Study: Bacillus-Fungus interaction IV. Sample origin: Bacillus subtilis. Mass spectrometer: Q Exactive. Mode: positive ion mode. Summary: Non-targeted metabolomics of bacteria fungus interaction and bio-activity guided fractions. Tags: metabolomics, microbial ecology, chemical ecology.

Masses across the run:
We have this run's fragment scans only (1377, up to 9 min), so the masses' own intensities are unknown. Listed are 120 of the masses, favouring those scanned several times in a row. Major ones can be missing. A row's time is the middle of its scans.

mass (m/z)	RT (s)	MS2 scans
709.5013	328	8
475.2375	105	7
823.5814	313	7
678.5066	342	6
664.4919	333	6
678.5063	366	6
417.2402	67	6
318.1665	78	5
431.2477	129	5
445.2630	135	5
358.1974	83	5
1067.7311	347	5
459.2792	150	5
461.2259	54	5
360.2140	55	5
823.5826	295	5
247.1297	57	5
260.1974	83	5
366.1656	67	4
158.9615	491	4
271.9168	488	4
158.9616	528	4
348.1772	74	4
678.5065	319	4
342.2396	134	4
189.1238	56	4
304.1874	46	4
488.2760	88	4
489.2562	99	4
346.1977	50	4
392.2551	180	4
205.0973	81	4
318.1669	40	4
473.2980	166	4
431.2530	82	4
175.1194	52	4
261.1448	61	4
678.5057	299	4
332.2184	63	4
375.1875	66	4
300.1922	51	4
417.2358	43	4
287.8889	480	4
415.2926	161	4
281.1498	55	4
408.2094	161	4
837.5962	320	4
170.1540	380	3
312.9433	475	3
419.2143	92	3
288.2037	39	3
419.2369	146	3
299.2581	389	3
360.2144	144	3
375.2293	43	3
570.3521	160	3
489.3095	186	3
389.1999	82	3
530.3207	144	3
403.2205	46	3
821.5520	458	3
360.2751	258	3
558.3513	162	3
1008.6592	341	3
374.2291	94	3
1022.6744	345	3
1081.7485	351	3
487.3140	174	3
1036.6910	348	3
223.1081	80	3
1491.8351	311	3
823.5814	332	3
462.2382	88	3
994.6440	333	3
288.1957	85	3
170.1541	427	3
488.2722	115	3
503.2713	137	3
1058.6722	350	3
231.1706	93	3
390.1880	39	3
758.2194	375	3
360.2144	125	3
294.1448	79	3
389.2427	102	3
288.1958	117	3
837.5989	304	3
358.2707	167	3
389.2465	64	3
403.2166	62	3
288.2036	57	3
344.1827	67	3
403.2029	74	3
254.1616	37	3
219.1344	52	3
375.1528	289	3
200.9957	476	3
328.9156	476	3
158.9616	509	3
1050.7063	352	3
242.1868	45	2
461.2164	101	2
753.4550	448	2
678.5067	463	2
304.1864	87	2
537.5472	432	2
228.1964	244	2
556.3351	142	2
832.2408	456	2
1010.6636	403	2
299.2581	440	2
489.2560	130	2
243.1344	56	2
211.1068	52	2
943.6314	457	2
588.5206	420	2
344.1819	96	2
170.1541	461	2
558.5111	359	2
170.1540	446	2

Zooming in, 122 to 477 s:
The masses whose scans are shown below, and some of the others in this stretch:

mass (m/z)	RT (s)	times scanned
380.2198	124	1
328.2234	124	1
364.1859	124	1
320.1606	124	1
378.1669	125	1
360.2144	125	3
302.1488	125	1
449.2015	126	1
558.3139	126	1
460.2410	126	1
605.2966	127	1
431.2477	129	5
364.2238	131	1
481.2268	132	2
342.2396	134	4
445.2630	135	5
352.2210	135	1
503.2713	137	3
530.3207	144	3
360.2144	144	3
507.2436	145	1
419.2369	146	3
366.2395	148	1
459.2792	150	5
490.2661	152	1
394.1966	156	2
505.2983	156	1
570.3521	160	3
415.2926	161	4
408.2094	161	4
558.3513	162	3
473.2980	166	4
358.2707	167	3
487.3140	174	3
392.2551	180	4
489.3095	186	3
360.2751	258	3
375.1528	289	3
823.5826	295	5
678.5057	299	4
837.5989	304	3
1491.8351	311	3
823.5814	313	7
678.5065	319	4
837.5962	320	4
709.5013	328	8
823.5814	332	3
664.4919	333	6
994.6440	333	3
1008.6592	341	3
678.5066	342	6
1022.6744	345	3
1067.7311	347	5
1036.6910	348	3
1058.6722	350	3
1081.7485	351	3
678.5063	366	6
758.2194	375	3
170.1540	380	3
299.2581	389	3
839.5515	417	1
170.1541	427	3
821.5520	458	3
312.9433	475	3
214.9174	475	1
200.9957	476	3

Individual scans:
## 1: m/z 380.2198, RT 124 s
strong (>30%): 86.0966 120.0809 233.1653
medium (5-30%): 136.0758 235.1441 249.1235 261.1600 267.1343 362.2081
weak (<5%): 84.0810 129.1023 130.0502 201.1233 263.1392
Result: Ion C19H30N3O5+, likely [M+H]+ of C19H29N3O5; structure open. Confidence 0.99. Likely class: Polypeptides.
Possible structures for C19H29N3O5 [M+H]+ (probability): Ile-Phe-Thr, CCC(C)C(N)C(=O)NC(Cc1ccccc1)C(=O)NC(C(=O)O)C(C)O 0.22; Leu-Phe-Thr, CC(C)CC(N)C(=O)NC(Cc1ccccc1)C(=O)NC(C(=O)O)C(C)O 0.19; none of these 0.59
Annotated peaks: 86.0966 C5H12N+; 120.0809 C8H10N+; 136.0758 C8H10NO+; 233.1653 C14H21N2O+; 235.1441 C13H19N2O2+; 249.1235 C13H17N2O3+; 261.1600 C15H21N2O2+; 263.1392 C14H19N2O3+; 267.1343 C13H19N2O4+; 362.2081 C19H28N3O4+ (loss of H2O)

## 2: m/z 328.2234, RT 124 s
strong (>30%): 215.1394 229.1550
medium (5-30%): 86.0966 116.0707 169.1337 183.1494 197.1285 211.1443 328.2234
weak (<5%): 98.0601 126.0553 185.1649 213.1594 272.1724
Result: Ion C16H30N3O4+, likely [M+H]+ of C16H29N3O4; structure open. Confidence 0.98.
Possible structures for C16H29N3O4 [M+H]+ (probability): Ile-Pro-Val, CCC(C)C(N)C(=O)N1CCCC1C(=O)NC(C(=O)O)C(C)C 0.28; Leu-Pro-Val, CC(C)CC(N)C(=O)N1CCCC1C(=O)NC(C(=O)O)C(C)C 0.14; Diprotin B, CC(C)CC(NC(=O)C1CCCN1C(=O)C(N)C(C)C)C(=O)O 0.08; CCC(C)C(NC(=O)C1CCCN1C(=O)C(N)C(C)C)C(=O)O 0.06; none of these 0.44
Annotated peaks: 86.0966 C5H12N+; 116.0707 C5H10NO2+; 169.1337 C9H17N2O+; 183.1494 C10H19N2O+; 185.1649 C10H21N2O+; 197.1285 C10H17N2O2+; 211.1443 C11H19N2O2+; 215.1394 C10H19N2O3+; 229.1550 C11H21N2O3+ (loss of C5H9NO); 328.2234 precursor

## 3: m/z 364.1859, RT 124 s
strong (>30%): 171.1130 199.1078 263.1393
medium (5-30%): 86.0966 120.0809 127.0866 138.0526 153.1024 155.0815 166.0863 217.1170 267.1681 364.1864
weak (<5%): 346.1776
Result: [M+H]+ of C18H25N3O5; probably Thr-Pro-Phe, CC(O)C(N)C(=O)N1CCCC1C(=O)NC(Cc1ccccc1)C(=O)O or a near isomer. Confidence 0.76. Likely class: Polypeptides.
Annotated peaks: 86.0966 C5H12N+; 120.0809 C8H10N+; 127.0866 C6H11N2O+; 153.1024 C8H13N2O+; 155.0815 C7H11N2O2+; 166.0863 C9H12NO2+; 171.1130 C8H15N2O2+; 199.1078 C9H15N2O3+; 263.1393 C14H19N2O3+; 364.1864 precursor

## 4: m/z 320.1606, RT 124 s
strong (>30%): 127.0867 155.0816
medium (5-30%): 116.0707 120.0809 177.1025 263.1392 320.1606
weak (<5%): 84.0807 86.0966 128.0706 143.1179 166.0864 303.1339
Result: [M+H]+ of C16H21N3O4; probably Gly-Pro-Phe, NCC(=O)N1CCCC1C(=O)NC(Cc1ccccc1)C(=O)O or a near isomer. Confidence 0.73. Likely class: Polypeptides.
Annotated peaks: 116.0707 C5H10NO2+; 120.0809 C8H10N+; 127.0867 C6H11N2O+; 155.0816 C7H11N2O2+; 166.0864 C9H12NO2+; 177.1025 C10H13N2O+; 263.1392 C14H19N2O3+ (loss of C2H3NO); 320.1606 precursor

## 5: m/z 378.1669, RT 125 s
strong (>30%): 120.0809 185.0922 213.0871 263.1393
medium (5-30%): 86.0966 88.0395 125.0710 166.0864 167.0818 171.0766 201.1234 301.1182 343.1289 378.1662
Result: [M+H]+ of C18H23N3O6; a weak lead is Asp-Pro-Phe, NC(CC(=O)O)C(=O)N1CCCC1C(=O)NC(Cc1ccccc1)C(=O)O or something close to it. Confidence 0.54. Likely class: Polypeptides.
Annotated peaks: 86.0966 C5H12N+; 88.0395 C3H6NO2+; 120.0809 C8H10N+; 125.0710 C6H9N2O+; 166.0864 C9H12NO2+; 167.0818 C8H11N2O2+; 171.0766 C7H11N2O3+; 185.0922 C8H13N2O3+; 201.1234 C9H17N2O3+; 213.0871 C9H13N2O4+; 263.1393 C14H19N2O3+; 301.1182 C16H17N2O4+ (loss of C2H7NO2); 343.1289 C18H19N2O5+ (loss of H2O + NH3); 378.1662 precursor

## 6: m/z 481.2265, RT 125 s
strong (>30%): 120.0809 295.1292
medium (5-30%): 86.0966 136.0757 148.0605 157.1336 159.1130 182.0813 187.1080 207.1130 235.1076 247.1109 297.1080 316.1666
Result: Ion formula probably C22H33N4O8+. A better scan would help confirm this. Confidence 0.69.
Annotated peaks: 86.0966 C5H12N+; 120.0809 C8H10N+; 136.0757 C8H10NO+; 148.0605 C5H10NO4+; 157.1336 C8H17N2O+; 159.1130 C7H15N2O2+; 182.0813 C9H12NO3+; 187.1080 C8H15N2O3+; 207.1130 C11H15N2O2+; 235.1076 C12H15N2O3+; 295.1292 C14H19N2O5+; 297.1080 C13H17N2O6+; 316.1666 C17H22N3O3+

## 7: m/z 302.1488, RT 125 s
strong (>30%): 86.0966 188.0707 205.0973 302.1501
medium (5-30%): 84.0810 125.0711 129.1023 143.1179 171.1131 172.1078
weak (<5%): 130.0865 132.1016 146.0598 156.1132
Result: Ion C16H20N3O3+, likely [M+H]+ of C16H19N3O3; structure open. Confidence 0.74.
Annotated peaks: 84.0810 C5H10N+; 86.0966 C5H12N+; 125.0711 C6H9N2O+; 129.1023 C6H13N2O+; 130.0865 C6H12NO2+; 132.1016 C6H14NO2+; 143.1179 C7H15N2O+; 146.0598 C9H8NO+; 156.1132 C7H14N3O+; 171.1131 C8H15N2O2+; 172.1078 C7H14N3O2+; 188.0707 C11H10NO2+; 205.0973 C11H13N2O2+ (loss of C5H7NO); 302.1501 precursor

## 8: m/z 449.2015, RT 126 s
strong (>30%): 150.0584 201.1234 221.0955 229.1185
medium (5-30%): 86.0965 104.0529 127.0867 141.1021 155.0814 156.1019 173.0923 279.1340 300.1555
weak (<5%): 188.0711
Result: By mass alone: 173.0923 C7H13N2O3+, 86.0965 C5H12N+. Often a marker: 86.0965 (leucine or isoleucine immonium); isomers are possible. No confident formula. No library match.

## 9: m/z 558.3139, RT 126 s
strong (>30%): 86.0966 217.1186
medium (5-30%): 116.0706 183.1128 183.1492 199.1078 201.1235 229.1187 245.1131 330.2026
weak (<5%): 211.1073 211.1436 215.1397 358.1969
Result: Ion C25H44N5O9+, likely [M+H]+ of C25H43N5O9; structure open. Confidence 0.83. Likely class: Polypeptides.
Annotated peaks: 86.0966 C5H12N+; 116.0706 C5H10NO2+; 183.1128 C9H15N2O2+; 183.1492 C10H19N2O+; 199.1078 C9H15N2O3+; 201.1235 C9H17N2O3+; 211.1436 C11H19N2O2+; 217.1186 C9H17N2O4+; 229.1187 C10H17N2O4+; 245.1131 C10H17N2O5+; 330.2026 C15H28N3O5+; 358.1969 C16H28N3O6+

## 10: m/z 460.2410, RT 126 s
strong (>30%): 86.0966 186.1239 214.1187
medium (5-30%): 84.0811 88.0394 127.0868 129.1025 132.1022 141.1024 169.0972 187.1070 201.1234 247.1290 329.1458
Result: Ion formula probably C19H34N5O8+. Confidence 0.58.
Possible structures for C19H33N5O8 [M+H]+ (probability): CC(C)CC(NC(=O)C(CC(N)=O)NC(=O)C(N)C(C)C)C(=O)NC(CC(=O)O)C(=O)O 0.15; none of these 0.85
Annotated peaks: 84.0811 C5H10N+; 86.0966 C5H12N+; 88.0394 C3H6NO2+; 127.0868 C6H11N2O+; 129.1025 C6H13N2O+; 132.1022 C6H14NO2+; 141.1024 C7H13N2O+; 169.0972 C8H13N2O2+; 186.1239 C8H16N3O2+; 201.1234 C9H17N2O3+; 214.1187 C9H16N3O3+; 247.1290 C10H19N2O5+; 329.1458 C13H21N4O6+

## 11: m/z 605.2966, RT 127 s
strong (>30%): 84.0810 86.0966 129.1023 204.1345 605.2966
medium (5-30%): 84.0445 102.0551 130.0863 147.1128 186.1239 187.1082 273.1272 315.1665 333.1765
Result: Ion C25H45N6O9S+, likely [M+H]+ of C25H44N6O9S; structure open. Confidence 0.81. Likely class: Polypeptides.
Annotated peaks: 84.0445 C4H6NO+; 84.0810 C5H10N+; 86.0966 C5H12N+; 102.0551 C4H8NO2+; 129.1023 C6H13N2O+; 130.0863 C6H12NO2+; 147.1128 C6H15N2O2+; 186.1239 C8H16N3O2+; 187.1082 C8H15N2O3+; 204.1345 C8H18N3O3+; 605.2966 precursor

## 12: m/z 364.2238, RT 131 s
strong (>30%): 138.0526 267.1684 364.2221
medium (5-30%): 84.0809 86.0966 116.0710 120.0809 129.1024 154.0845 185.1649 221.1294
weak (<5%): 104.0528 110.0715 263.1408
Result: Ion formula probably C19H30N3O4+. A better scan would help confirm this.

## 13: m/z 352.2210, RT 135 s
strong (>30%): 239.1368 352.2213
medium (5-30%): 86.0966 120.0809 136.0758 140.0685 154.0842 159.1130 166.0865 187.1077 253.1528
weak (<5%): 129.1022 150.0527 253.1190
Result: Ion formula probably C16H31N3NaO4+. Confidence 0.66.
Annotated peaks: 86.0966 C5H12N+; 120.0809 C8H10N+; 129.1022 C6H13N2O+; 136.0758 C8H10NO+; 140.0685 C5H11NNaO2+; 150.0527 C6H9NNaO2+; 154.0842 C6H13NNaO2+; 159.1130 C7H15N2O2+; 166.0865 C9H12NO2+; 187.1077 C8H15N2O3+; 239.1368 C10H20N2NaO3+; 253.1528 C11H22N2NaO3+ (loss of C5H9NO); 352.2213 precursor

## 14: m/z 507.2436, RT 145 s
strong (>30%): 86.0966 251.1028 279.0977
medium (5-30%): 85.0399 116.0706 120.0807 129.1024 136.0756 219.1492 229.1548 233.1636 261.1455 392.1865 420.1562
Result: By mass alone: 120.0807 C8H10N+, 116.0706 C5H10NO2+, 86.0966 C5H12N+, 85.0399 C3H5N2O+. Often a marker: 120.0807 (phenylalanine immonium), 86.0966 (leucine or isoleucine immonium); isomers are possible. No confident formula. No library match.

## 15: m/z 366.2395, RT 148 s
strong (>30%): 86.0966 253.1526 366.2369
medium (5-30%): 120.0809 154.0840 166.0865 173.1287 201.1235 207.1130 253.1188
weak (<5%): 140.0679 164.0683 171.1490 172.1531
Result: Ion C17H33N3NaO4+, likely [M+Na]+ of C17H33N3O4; structure open. Confidence 0.86.
Annotated peaks: 86.0966 C5H12N+; 120.0809 C8H10N+; 140.0679 C5H11NNaO2+; 154.0840 C6H13NNaO2+; 164.0683 C7H11NNaO2+; 166.0865 C9H12NO2+; 171.1490 C9H19N2O+; 173.1287 C8H17N2O2+; 201.1235 C9H17N2O3+; 253.1526 C11H22N2NaO3+; 366.2369 precursor

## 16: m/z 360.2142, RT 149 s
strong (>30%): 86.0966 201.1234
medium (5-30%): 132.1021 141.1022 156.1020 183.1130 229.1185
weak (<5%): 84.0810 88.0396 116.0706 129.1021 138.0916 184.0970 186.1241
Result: Ion C16H30N3O6+, likely [M+H]+ of C16H29N3O6; structure open. Confidence 1.00. Likely class: Polypeptides.
Possible structures for C16H29N3O6 [M+H]+ (probability): Asp-Ile-Ile, CCC(C)C(NC(=O)C(NC(=O)C(N)CC(=O)O)C(C)CC)C(=O)O 0.11; Asp-Leu-Ile, CCC(C)C(NC(=O)C(CC(C)C)NC(=O)C(N)CC(=O)O)C(=O)O 0.08; Asp-Leu-Leu, CC(C)CC(NC(=O)C(CC(C)C)NC(=O)C(N)CC(=O)O)C(=O)O 0.07; Asp-Ile-Leu, CCC(C)C(NC(=O)C(N)CC(=O)O)C(=O)NC(CC(C)C)C(=O)O 0.07; none of these 0.67
Annotated peaks: 86.0966 C5H12N+; 129.1021 C6H13N2O+; 132.1021 C6H14NO2+; 141.1022 C7H13N2O+; 156.1020 C8H14NO2+; 183.1130 C9H15N2O2+; 201.1234 C9H17N2O3+; 229.1185 C10H17N2O4+

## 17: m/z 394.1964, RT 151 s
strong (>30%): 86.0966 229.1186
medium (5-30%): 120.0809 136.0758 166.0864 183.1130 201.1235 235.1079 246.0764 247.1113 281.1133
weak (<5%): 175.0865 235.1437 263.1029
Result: Ion C19H28N3O6+, likely [M+H]+ of C19H27N3O6; structure open. Confidence 1.00.
Annotated peaks: 86.0966 C5H12N+; 120.0809 C8H10N+; 136.0758 C8H10NO+; 166.0864 C9H12NO2+; 183.1130 C9H15N2O2+; 201.1235 C9H17N2O3+; 229.1186 C10H17N2O4+; 235.1079 C12H15N2O3+; 235.1437 C13H19N2O2+; 246.0764 C13H12NO4+; 247.1113 C18H15O+; 263.1029 C13H15N2O4+; 281.1133 C13H17N2O5+

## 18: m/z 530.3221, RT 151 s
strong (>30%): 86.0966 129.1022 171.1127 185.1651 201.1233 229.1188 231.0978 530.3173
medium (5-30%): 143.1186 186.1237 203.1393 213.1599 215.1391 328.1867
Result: Ion C24H44N5O8+, likely [M+H]+ of C24H43N5O8; structure open. Confidence 0.88. Likely class: Polypeptides. A better scan would help confirm this.
Annotated peaks: 86.0966 C5H12N+; 129.1022 C6H13N2O+; 143.1186 C7H15N2O+; 171.1127 C8H15N2O2+; 185.1651 C10H21N2O+; 186.1237 C8H16N3O2+; 201.1233 C9H17N2O3+; 203.1393 C9H19N2O3+; 213.1599 C11H21N2O2+; 215.1391 C10H19N2O3+; 229.1188 C10H17N2O4+; 231.0978 C9H15N2O5+; 328.1867 C15H26N3O5+; 530.3173 precursor

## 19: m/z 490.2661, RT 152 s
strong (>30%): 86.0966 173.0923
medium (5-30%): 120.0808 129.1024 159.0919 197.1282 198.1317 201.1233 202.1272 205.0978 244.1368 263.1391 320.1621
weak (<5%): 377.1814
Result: Ion formula probably C24H36N5O6+. Confidence 0.61.
Annotated peaks: 86.0966 C5H12N+; 120.0808 C8H10N+; 129.1024 C6H13N2O+; 159.0919 C10H11N2+; 173.0923 C7H13N2O3+; 197.1282 C10H17N2O2+; 201.1233 C9H17N2O3+; 205.0978 C11H13N2O2+; 263.1391 C14H19N2O3+; 377.1814 C18H25N4O5+

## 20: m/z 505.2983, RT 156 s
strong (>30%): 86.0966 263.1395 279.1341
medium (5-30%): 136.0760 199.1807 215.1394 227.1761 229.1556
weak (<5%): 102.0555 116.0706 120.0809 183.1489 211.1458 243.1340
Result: By mass alone: 136.0760 C8H10NO+, 86.0966 C5H12N+. Often a marker: 86.0966 (leucine or isoleucine immonium); isomers are possible. No confident formula. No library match.

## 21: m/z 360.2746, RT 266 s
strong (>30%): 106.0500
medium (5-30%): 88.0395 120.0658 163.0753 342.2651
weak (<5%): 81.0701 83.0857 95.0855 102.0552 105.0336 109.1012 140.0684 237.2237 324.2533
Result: Ion C19H38NO5+, likely [M+H]+ of C19H37NO5; structure open. Confidence 0.99.
Annotated peaks: 88.0395 C3H6NO2+; 106.0500 C3H8NO3+; 120.0658 C4H10NO3+; 163.0753 C10H11O2+; 342.2651 C19H36NO4+ (loss of H2O)

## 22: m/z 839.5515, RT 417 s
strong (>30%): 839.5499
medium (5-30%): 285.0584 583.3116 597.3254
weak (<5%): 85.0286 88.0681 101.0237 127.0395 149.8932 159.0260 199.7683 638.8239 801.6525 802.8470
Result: By mass alone: 127.0395 C6H7O3+, 101.0237 C4H5O3+, 85.0286 C4H5O2+. No confident formula. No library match.

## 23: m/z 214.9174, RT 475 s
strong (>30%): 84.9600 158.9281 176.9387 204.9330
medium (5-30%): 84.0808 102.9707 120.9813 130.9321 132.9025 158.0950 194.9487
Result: Likely inorganic or metal-containing ion. Confidence 0.80.

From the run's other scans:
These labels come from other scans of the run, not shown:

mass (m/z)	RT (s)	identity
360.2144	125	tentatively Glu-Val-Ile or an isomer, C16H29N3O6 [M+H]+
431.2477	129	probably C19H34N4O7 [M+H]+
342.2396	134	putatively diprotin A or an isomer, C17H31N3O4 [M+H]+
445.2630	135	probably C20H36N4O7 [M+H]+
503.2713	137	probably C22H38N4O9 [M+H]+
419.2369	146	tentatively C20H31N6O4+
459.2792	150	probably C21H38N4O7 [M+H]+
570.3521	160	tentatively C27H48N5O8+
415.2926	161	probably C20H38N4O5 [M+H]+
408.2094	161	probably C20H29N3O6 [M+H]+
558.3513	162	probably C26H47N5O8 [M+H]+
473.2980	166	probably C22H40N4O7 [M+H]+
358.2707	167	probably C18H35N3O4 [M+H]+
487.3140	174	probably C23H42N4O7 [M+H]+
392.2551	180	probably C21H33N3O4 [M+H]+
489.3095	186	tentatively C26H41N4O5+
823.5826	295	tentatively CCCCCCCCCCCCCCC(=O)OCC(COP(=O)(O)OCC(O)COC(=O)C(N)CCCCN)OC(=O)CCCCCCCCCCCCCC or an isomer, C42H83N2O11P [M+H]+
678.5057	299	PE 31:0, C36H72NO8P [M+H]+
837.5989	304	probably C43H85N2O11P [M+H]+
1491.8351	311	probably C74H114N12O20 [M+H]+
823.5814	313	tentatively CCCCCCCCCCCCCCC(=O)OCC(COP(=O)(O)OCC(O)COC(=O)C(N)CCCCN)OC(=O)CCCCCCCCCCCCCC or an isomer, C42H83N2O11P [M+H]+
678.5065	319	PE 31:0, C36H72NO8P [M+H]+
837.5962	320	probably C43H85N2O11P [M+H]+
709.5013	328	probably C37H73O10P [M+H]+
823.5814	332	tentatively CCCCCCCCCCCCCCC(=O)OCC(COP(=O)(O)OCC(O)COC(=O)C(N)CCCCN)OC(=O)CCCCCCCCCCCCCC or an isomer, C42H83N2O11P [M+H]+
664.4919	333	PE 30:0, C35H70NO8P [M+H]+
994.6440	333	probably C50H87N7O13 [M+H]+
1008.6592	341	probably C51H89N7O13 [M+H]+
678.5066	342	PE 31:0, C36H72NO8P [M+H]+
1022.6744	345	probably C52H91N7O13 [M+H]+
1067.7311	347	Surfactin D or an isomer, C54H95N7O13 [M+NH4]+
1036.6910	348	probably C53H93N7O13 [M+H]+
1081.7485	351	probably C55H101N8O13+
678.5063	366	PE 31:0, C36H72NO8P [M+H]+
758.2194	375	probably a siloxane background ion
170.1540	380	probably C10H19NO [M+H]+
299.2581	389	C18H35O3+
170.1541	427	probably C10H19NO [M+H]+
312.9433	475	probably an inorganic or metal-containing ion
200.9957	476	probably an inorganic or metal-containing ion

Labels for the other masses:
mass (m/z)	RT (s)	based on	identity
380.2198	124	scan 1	probably C19H29N3O5 [M+H]+
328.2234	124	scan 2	probably C16H29N3O4 [M+H]+
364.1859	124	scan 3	likely Thr-Pro-Phe or an isomer, C18H25N3O5 [M+H]+
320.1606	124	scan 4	likely Gly-Pro-Phe or an isomer, C16H21N3O4 [M+H]+
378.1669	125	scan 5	tentatively Asp-Pro-Phe or an isomer, C18H23N3O6 [M+H]+
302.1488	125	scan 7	probably C16H19N3O3 [M+H]+
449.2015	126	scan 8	unknown
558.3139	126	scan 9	probably C25H43N5O9 [M+H]+
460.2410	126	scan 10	tentatively C19H34N5O8+
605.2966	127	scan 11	probably C25H44N6O9S [M+H]+
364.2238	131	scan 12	tentatively C19H30N3O4+
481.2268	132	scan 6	tentatively C22H33N4O8+
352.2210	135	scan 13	tentatively C16H31N3NaO4+
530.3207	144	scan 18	probably C24H43N5O8 [M+H]+
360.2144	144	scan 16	probably C16H29N3O6 [M+H]+
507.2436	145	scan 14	unknown
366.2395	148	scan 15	probably C17H33N3O4 [M+Na]+
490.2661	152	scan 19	tentatively C24H36N5O6+
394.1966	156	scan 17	probably C19H27N3O6 [M+H]+
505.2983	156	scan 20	unknown
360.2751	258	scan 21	probably C19H37NO5 [M+H]+
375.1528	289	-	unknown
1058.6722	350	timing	probably [M+Na]+ of the molecule that gives 1036.6910 (C53H93N7O13)
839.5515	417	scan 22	unknown
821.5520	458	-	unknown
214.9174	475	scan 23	probably an inorganic or metal-containing ion

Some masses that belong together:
- At 348 s, 2 masses probably come from one molecule, C53H93N7O13: 1036.6910 [M+H]+ and 1058.6722 [M+Na]+.